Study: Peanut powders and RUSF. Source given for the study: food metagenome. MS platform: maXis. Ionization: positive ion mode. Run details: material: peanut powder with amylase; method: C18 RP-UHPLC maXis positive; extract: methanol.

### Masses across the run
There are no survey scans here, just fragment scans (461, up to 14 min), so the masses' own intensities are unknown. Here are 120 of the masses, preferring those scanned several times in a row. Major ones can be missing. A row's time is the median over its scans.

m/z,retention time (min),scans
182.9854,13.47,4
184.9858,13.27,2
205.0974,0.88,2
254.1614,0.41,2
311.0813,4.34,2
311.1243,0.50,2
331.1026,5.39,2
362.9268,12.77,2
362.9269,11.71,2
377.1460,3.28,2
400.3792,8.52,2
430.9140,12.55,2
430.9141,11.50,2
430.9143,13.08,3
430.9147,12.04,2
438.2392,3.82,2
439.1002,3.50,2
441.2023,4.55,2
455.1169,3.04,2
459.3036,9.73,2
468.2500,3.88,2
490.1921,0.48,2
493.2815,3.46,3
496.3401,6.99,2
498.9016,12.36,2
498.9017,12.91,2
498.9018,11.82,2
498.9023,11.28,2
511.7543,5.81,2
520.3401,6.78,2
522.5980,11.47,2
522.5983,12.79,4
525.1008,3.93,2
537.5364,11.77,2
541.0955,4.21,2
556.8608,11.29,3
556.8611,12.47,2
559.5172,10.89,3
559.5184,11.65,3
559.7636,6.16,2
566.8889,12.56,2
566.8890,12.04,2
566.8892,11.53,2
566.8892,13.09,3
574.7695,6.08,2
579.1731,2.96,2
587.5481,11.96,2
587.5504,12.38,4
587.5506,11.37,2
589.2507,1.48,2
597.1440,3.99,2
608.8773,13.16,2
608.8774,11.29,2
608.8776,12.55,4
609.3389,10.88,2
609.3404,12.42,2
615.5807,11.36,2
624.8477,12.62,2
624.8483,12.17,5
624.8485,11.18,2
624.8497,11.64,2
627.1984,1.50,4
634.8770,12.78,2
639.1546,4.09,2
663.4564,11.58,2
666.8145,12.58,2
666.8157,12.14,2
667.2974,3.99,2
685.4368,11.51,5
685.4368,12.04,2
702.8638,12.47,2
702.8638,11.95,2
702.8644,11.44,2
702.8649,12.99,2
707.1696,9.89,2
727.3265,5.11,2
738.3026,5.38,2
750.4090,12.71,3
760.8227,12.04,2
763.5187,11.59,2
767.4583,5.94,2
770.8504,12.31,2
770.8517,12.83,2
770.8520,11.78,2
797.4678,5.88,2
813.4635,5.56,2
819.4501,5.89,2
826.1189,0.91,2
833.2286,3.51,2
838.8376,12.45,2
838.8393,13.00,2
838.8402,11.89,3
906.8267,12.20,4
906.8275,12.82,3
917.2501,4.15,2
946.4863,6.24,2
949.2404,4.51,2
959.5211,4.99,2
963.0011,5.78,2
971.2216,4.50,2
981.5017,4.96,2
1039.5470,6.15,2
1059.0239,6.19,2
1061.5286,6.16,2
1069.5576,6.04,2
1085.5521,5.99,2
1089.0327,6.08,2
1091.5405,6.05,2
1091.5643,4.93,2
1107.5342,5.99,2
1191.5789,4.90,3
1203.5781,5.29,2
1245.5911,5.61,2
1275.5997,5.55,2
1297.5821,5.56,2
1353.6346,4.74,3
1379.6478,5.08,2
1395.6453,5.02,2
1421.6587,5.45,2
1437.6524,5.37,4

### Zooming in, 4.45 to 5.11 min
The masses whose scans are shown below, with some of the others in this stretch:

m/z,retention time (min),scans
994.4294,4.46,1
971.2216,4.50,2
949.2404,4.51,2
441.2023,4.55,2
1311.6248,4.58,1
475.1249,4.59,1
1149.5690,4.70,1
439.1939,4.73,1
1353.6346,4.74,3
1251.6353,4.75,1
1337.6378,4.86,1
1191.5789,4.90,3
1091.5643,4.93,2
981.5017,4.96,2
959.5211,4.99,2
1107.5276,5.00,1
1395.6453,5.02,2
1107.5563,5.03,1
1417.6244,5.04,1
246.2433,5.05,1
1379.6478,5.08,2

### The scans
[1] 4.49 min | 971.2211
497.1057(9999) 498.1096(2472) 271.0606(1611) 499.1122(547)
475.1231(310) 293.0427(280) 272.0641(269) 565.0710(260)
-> Composition C46H44NaO22+; not identified further. Confidence 0.98.
Peak assignments: 497.1057 C23H22NaO11+; 271.0606 C15H11O5+

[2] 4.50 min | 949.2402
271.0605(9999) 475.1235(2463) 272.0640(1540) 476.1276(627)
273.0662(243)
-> Composition C46H45O22+; not identified further. Confidence 0.98.
Peak assignments: 475.1235 C23H23O11+; 271.0605 C15H11O5+
Ranked candidates for C23H22O11 [2M+H]+: Acetylgenistin, CC(=O)OCC1OC(Oc2cc(O)c3c(=O)c(-c4ccc(O)cc4)coc3c2)C(O)C(O)C1O, p=7%; Apigenin 7-O-(6''-O-acetylglucoside), CC(=O)OCC1OC(Oc2cc(O)c3c(=O)cc(-c4ccc(O)cc4)oc3c2)C(O)C(O)C1O, p=4%; something else, p=89%

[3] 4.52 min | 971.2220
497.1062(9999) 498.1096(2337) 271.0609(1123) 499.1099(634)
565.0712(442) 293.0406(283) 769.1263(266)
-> Composition C46H44NaO22+; not identified further. Confidence 0.98.
Peak assignments: 497.1062 C23H22NaO11+; 271.0609 C15H11O5+

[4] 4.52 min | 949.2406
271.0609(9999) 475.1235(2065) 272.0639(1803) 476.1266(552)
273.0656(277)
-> Composition C46H45O22+; not identified further. Confidence 0.98.
Peak assignments: 475.1235 C23H23O11+; 271.0609 C15H11O5+
Ranked candidates for C23H22O11 [2M+H]+: Acetylgenistin, CC(=O)OCC1OC(Oc2cc(O)c3c(=O)c(-c4ccc(O)cc4)coc3c2)C(O)C(O)C1O, p=7%; Apigenin 7-O-(6''-O-acetylglucoside), CC(=O)OCC1OC(Oc2cc(O)c3c(=O)cc(-c4ccc(O)cc4)oc3c2)C(O)C(O)C1O, p=4%; something else, p=89%

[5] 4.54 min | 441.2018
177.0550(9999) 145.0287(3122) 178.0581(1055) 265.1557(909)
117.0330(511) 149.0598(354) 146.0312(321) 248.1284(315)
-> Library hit: Diferuloyl putrescine; C24H28N2O6; [M+H]+; COc1cc(C=CC(=O)NCCCCNC(=O)C=Cc2ccc(O)c(OC)c2)ccc1O.
Peak assignments: 265.1557 C14H21N2O3+; 248.1284 C14H18NO3+; 177.0550 C10H9O3+ feruloyl acylium; 149.0598 C9H9O2+; 145.0287 C9H5O2+; 117.0330 C8H5O+

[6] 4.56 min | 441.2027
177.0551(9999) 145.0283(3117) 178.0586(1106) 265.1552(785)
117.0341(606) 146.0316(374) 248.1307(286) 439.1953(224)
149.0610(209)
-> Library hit: Diferuloyl putrescine; C24H28N2O6; [M+H]+; COc1cc(C=CC(=O)NCCCCNC(=O)C=Cc2ccc(O)c(OC)c2)ccc1O. Stereochemistry is not determined.
Peak assignments: 265.1552 C14H21N2O3+; 177.0551 C10H9O3+ feruloyl acylium; 149.0610 C9H9O2+; 145.0283 C9H5O2+; 117.0341 C8H5O+

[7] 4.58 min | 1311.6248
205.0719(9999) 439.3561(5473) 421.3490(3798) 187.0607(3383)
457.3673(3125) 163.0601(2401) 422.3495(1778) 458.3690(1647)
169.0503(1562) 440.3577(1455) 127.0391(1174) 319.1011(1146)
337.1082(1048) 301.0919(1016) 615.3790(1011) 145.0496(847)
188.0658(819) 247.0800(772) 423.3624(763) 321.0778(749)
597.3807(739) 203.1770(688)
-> Composition C61H99O30+; not identified further. Confidence 0.98.
Peak assignments: 457.3673 C30H49O3+; 423.3624 C30H47O+; 421.3490 C30H45O+; 337.1082 C20H17O5+; 321.0778 C19H13O5+; 301.0919 C13H17O8+; 205.0719 C8H13O6+; 187.0607 C8H11O5+; 169.0503 C8H9O4+; 163.0601 C6H11O5+; 145.0496 C6H9O4+; 127.0391 C6H7O3+

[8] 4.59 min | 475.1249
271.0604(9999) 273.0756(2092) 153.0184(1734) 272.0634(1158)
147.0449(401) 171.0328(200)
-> Likely Apigenin 7-O-(6''-O-acetylglucoside), CC(=O)OCC1OC(Oc2cc(O)c3c(=O)cc(-c4ccc(O)cc4)oc3c2)C(O)C(O)C1O or a close isomer (C23H22O11, [M+H]+). Confidence 0.72.
Peak assignments: 273.0756 C15H13O5+; 271.0604 C15H11O5+; 153.0184 C7H5O4+; 147.0449 C9H7O2+

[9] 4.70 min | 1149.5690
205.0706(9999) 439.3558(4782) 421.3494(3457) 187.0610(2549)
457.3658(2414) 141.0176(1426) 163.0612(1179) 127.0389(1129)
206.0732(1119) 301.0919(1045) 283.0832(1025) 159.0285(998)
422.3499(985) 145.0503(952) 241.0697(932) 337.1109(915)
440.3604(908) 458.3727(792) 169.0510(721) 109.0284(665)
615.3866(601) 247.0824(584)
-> Tentatively CC(=O)OC1C(OC2OC(C)C(O)C(O)C2O)C(C)(C)CC2C3=CCC4C5(C)CCC(OC6OC(C(=O)O)C(O)C(OC7OC(CO)C(O)C7O)C6OC6OC(CO)C(O)C(O)C6O)C(C)(C)C5CCC4(C)C3(C)CC(O)C21CO or a related isomer (C55H88O25, [M+H]+). Confidence 0.51.
Peak assignments: 301.0919 C13H17O8+; 247.0824 C10H15O7+; 205.0706 C8H13O6+; 187.0610 C8H11O5+; 163.0612 C6H11O5+; 159.0285 C6H7O5+; 145.0503 C6H9O4+; 141.0176 C6H5O4+; 127.0389 C6H7O3+; 109.0284 C6H5O2+

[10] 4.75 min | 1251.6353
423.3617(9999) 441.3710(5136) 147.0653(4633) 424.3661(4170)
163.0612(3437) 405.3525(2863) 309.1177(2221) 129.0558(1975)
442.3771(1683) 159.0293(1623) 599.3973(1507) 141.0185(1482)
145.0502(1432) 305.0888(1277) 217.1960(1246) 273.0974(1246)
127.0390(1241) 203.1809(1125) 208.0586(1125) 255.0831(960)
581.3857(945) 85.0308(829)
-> Tentatively CC1OC(OC2C(OC3C(OC4C(O)C(C(=O)O)OC(OC5CCC6(C)C(CCC7(C)C6CC=C6C8CC(C)(C)CCC8(CO)C(O)CC67C)C5(C)C)C4OC4OC(CO)C(O)C(O)C4O)OC(CO)C(O)C3O)OC(C)C(O)C2O)C(O)C(O)C1O or a related isomer (C60H98O27, [M+H]+). Confidence 0.51.
Peak assignments: 423.3617 C30H47O+; 405.3525 C30H45+; 309.1177 C12H21O9+; 273.0974 C12H17O7+; 217.1960 C16H25+; 203.1809 C15H23+; 163.0612 C6H11O5+; 159.0293 C6H7O5+; 147.0653 C6H11O4+; 145.0502 C6H9O4+; 141.0185 C6H5O4+; 129.0558 C6H9O3+; 127.0390 C6H7O3+

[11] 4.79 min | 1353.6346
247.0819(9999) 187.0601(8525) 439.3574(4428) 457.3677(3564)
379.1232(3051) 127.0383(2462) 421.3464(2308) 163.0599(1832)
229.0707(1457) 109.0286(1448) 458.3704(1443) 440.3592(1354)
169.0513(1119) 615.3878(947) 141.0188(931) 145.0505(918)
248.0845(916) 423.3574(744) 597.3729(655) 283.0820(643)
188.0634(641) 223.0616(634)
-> Ion formula probably C63H101O31+. Confidence 0.89.
Peak assignments: 457.3677 C30H49O3+; 439.3574 C30H47O2+; 421.3464 C30H45O+; 379.1232 C15H23O11+; 283.0820 C13H15O7+; 247.0819 C10H15O7+; 229.0707 C10H13O6+; 223.0616 C11H11O5+; 187.0601 C8H11O5+; 163.0599 C6H11O5+; 145.0505 C6H9O4+; 141.0188 C6H5O4+; 127.0383 C6H7O3+; 109.0286 C6H5O2+

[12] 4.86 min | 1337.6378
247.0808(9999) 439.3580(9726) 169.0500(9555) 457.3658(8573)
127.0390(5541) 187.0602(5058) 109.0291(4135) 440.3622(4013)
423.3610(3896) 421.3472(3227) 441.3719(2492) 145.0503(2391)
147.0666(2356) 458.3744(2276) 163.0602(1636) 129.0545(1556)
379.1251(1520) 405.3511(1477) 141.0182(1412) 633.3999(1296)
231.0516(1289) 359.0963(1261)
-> Composition C63H101O30+; not identified further. Confidence 0.99.
Peak assignments: 439.3580 C30H47O2+; 421.3472 C30H45O+; 405.3511 C30H45+; 379.1251 C15H23O11+; 187.0602 C8H11O5+; 169.0500 C8H9O4+; 163.0602 C6H11O5+; 145.0503 C6H9O4+; 141.0182 C6H5O4+; 129.0545 C6H9O3+; 127.0390 C6H7O3+; 109.0291 C6H5O2+

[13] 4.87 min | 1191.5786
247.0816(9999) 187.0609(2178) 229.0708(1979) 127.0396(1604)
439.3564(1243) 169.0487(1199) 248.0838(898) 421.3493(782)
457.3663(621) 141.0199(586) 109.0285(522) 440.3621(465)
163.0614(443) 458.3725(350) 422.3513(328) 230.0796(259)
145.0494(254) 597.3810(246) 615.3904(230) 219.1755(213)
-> Composition C57H91O26+; not identified further. Confidence 0.98.
Peak assignments: 439.3564 C30H47O2+; 247.0816 C10H15O7+; 229.0708 C10H13O6+; 187.0609 C8H11O5+; 163.0614 C6H11O5+; 127.0396 C6H7O3+; 109.0285 C6H5O2+

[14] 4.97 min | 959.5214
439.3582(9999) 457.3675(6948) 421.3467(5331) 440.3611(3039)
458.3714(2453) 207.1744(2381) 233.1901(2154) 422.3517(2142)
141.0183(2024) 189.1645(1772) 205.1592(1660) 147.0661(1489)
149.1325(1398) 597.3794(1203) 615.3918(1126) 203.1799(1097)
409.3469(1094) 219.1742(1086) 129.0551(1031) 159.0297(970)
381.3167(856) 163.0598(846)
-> Tentatively CC1OC(OC2C(OC3C(OC4CCC5(C)C(CCC6(C)C5CC=C5C7CC(C)(CO)CC(O)C7(C)CCC56C)C4(C)CO)OC(C(=O)O)C(O)C3O)OC(CO)C(O)C2O)C(O)C(O)C1O or a related isomer (C48H78O19, [M+H]+). Confidence 0.53.
Peak assignments: 615.3918 C36H55O8+; 597.3794 C36H53O7+; 457.3675 C30H49O3+; 439.3582 C30H47O2+; 421.3467 C30H45O+; 409.3469 C29H45O+; 381.3167 C27H41O+; 233.1901 C16H25O+; 219.1742 C15H23O+; 207.1744 C14H23O+; 205.1592 C14H21O+; 203.1799 C15H23+; 189.1645 C14H21+; 163.0598 C6H11O5+; 159.0297 C6H7O5+; 149.1325 C11H17+; 147.0661 C6H11O4+; 141.0183 C6H5O4+; 129.0551 C6H9O3+
Ranked candidates for C48H78O19 [M+H]+: CC1OC(OC2C(OC3C(OC4CCC5(C)C(CCC6(C)C5CC=C5C7CC(C)(CO)CC(O)C7(C)CCC56C)C4(C)CO)OC(C(=O)O)C(O)C3O)OC(CO)C(O)C2O)C(O)C(O)C1O, p=26%; soyasaponin A3, CC1OC(OC2C(OC3C(OC4CCC5(C)C(CCC6(C)C5CC=C5C7CC(C)(C)C(O)C(O)C7(C)CCC56C)C4(C)CO)OC(C(=O)O)C(O)C3O)OC(CO)C(O)C2O)C(O)C(O)C1O, p=11%; CC1OC(OC2C(OC3C(OC4CCC5(C)C(CCC6(C)C5CC=C5C7CC(C)(CO)C(C)C(O)C7(C)CCC56C)C4CO)OC(C(=O)O)C(O)C3O)OC(CO)C(O)C2O)C(O)C(O)C1O, p=5%; something else, p=58%

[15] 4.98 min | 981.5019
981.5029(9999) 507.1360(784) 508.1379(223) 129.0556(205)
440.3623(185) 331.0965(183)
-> Elutes with scan 14, and together they fit one molecule, C48H78O19, as [M+H]+ there and [M+Na]+ here. That would make the ion C48H78NaO19+.
Peak assignments: 981.5029 C48H78NaO19+ precursor; 440.3623 C28H49NaO2+•; 331.0965 C21H15O4+; 129.0556 C6H9O3+
Ranked candidates for C48H78O19 [M+Na]+: CC1OC(OC2C(OC3C(OC4CCC5(C)C(CCC6(C)C5CC=C5C7CC(C)(CO)CC(O)C7(C)CCC56C)C4(C)CO)OC(C(=O)O)C(O)C3O)OC(CO)C(O)C2O)C(O)C(O)C1O, p=6%; soyasaponin A3, CC1OC(OC2C(OC3C(OC4CCC5(C)C(CCC6(C)C5CC=C5C7CC(C)(C)C(O)C(O)C7(C)CCC56C)C4(C)CO)OC(C(=O)O)C(O)C3O)OC(CO)C(O)C2O)C(O)C(O)C1O, p=4%; CC1OC(OC2C(OC3C(OC4CCC5(C)C(CCC6(C)C5CC=C5C7CC(C)(CO)C(C)C(O)C7(C)CCC56C)C4CO)OC(C(=O)O)C(O)C3O)OC(CO)C(O)C2O)C(O)C(O)C1O, p=3%; something else, p=87%

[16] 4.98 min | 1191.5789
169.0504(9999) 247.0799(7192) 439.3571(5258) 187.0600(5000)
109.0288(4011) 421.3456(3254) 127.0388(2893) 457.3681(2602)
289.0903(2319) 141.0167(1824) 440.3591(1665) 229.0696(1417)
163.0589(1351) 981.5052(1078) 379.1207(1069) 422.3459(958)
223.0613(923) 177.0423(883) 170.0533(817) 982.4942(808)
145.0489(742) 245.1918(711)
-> C57H91O26+; most likely C57H90O26 as [M+H]+. No structure assigned. Confidence 0.90.
Peak assignments: 981.5052 C50H77O19+; 457.3681 C30H49O3+; 439.3571 C30H47O2+; 223.0613 C11H11O5+; 187.0600 C8H11O5+; 169.0504 C8H9O4+; 127.0388 C6H7O3+; 109.0288 C6H5O2+

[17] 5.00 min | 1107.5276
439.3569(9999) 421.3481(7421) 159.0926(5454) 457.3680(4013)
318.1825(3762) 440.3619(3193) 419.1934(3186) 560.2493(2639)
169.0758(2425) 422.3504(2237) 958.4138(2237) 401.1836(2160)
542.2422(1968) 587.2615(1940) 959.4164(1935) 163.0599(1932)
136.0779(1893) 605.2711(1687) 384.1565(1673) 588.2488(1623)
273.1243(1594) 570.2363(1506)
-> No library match. No formula scored well. Small ions: 159.0926 C10H11N2+. Possible markers: 159.0926 (tryptophan immonium).

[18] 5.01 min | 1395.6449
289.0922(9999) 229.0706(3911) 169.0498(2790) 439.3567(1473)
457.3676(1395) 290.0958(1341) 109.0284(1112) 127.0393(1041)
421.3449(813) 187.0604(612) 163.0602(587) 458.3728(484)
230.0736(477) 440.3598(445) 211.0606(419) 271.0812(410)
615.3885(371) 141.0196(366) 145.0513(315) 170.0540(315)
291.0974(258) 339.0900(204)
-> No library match. No formula scored well. Small ions: 127.0393 C6H7O3+, 109.0284 C6H5O2+.

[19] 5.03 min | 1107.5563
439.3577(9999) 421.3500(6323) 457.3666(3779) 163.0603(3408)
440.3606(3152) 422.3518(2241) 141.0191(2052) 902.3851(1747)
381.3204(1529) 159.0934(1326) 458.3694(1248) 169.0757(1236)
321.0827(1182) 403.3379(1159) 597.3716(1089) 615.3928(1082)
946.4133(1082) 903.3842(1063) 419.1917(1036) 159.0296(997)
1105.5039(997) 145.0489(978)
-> C53H86O24, [M+H]+: CC1(C)CC2C3=CCC4C5(C)CCC(OC6OC(C(=O)O)C(O)C(O)C6OC6OC(CO)C(O)C(O)C6O)C(C)(CO)C5CCC4(C)C3(C)CCC2(C)C(OC2OCC(O)C(OC3OC(CO)C(O)C(O)C3O)C2O)C1O or an isomer (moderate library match).
Peak assignments: 615.3928 C36H55O8+; 439.3577 C30H47O2+; 403.3379 C30H43+; 321.0827 C12H17O10+; 163.0603 C6H11O5+; 159.0296 C6H7O5+; 145.0489 C6H9O4+; 141.0191 C6H5O4+

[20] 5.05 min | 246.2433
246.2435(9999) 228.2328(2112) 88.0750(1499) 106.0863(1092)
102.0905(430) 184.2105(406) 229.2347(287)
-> Composition C14H32NO2+; not identified further. Confidence 0.98. Likely class: Fatty Acyls. A better scan would help confirm this.
Peak assignments: 246.2435 C14H32NO2+ precursor; 228.2328 C14H30NO+ (loss of H2O)

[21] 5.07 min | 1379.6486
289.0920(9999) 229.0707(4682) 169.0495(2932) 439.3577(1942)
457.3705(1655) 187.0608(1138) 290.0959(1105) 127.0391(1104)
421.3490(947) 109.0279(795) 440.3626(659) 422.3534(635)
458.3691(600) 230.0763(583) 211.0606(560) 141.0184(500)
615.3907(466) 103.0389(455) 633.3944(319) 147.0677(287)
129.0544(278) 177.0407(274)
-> Ion formula probably C65H103O31+. Confidence 0.69.
Peak assignments: 457.3705 C30H49O3+; 439.3577 C30H47O2+; 421.3490 C30H45O+; 289.0920 C12H17O8+; 229.0707 C10H13O6+; 211.0606 C10H11O5+; 187.0608 C8H11O5+; 169.0495 C8H9O4+; 141.0184 C6H5O4+; 127.0391 C6H7O3+; 109.0279 C6H5O2+; 103.0389 C4H7O3+

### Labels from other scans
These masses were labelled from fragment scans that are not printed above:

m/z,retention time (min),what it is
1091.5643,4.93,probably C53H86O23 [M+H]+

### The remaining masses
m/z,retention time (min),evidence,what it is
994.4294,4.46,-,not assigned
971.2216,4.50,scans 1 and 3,C46H44NaO22+
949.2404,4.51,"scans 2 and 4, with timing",probably [2M+H]+ of the molecule that gives 475.1249 (likely Apigenin 7-O-(6''-O-acetylglucoside) or an isomer)
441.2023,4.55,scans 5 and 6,"putatively Diferuloyl putrescine, C24H28N2O6 [M+H]+"
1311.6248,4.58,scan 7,C61H99O30+
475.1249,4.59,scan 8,"likely Apigenin 7-O-(6''-O-acetylglucoside) or an isomer, C23H22O11 [M+H]+"
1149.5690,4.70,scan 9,"tentatively CC(=O)OC1C(OC2OC(C)C(O)C(O)C2O)C(C)(C)CC2C3=CCC4C5(C)CCC(OC6OC(C(=O)O)C(O)C(OC7OC(CO)C(O)C7O)C6OC6OC(CO)C(O)C(O)C6O)C(C)(C)C5CCC4(C)C3(C)CC(O)C21CO or an isomer, C55H88O25 [M+H]+"
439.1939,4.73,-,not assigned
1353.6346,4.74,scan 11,tentatively C63H101O31+
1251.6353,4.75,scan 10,"tentatively CC1OC(OC2C(OC3C(OC4C(O)C(C(=O)O)OC(OC5CCC6(C)C(CCC7(C)C6CC=C6C8CC(C)(C)CCC8(CO)C(O)CC67C)C5(C)C)C4OC4OC(CO)C(O)C(O)C4O)OC(CO)C(O)C3O)OC(C)C(O)C2O)C(O)C(O)C1O or an isomer, C60H98O27 [M+H]+"
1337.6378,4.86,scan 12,C63H101O30+
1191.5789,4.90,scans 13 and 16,probably C57H90O26 [M+H]+
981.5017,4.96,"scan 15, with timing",probably [M+Na]+ of the molecule that gives 959.5211 (C48H78O19)
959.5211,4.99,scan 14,"tentatively CC1OC(OC2C(OC3C(OC4CCC5(C)C(CCC6(C)C5CC=C5C7CC(C)(CO)CC(O)C7(C)CCC56C)C4(C)CO)OC(C(=O)O)C(O)C3O)OC(CO)C(O)C2O)C(O)C(O)C1O or an isomer, C48H78O19 [M+H]+"
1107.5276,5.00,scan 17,not assigned
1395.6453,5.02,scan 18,not assigned
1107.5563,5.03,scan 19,"tentatively CC1(C)CC2C3=CCC4C5(C)CCC(OC6OC(C(=O)O)C(O)C(O)C6OC6OC(CO)C(O)C(O)C6O)C(C)(CO)C5CCC4(C)C3(C)CCC2(C)C(OC2OCC(O)C(OC3OC(CO)C(O)C(O)C3O)C2O)C1O or an isomer, C53H86O24 [M+H]+"
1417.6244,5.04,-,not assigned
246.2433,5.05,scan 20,probably C14H32NO2+
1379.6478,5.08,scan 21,tentatively C65H103O31+

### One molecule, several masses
- At 4.59 min, 2 masses probably come from one molecule, likely Apigenin 7-O-(6''-O-acetylglucoside) or an isomer (C23H22O11): 475.1249 [M+H]+ and 949.2404 [2M+H]+.
- At 4.99 min, 2 masses probably come from one molecule, tentatively CC1OC(OC2C(OC3C(OC4CCC5(C)C(CCC6(C)C5CC=C5C7CC(C)(CO)CC(O)C7(C)CCC56C)C4(C)CO)OC(C(=O)O)C(O)C3O)OC(CO)C(O)C2O)C(O)C(O)C1O or an isomer (C48H78O19): 959.5211 [M+H]+ and 981.5017 [M+Na]+.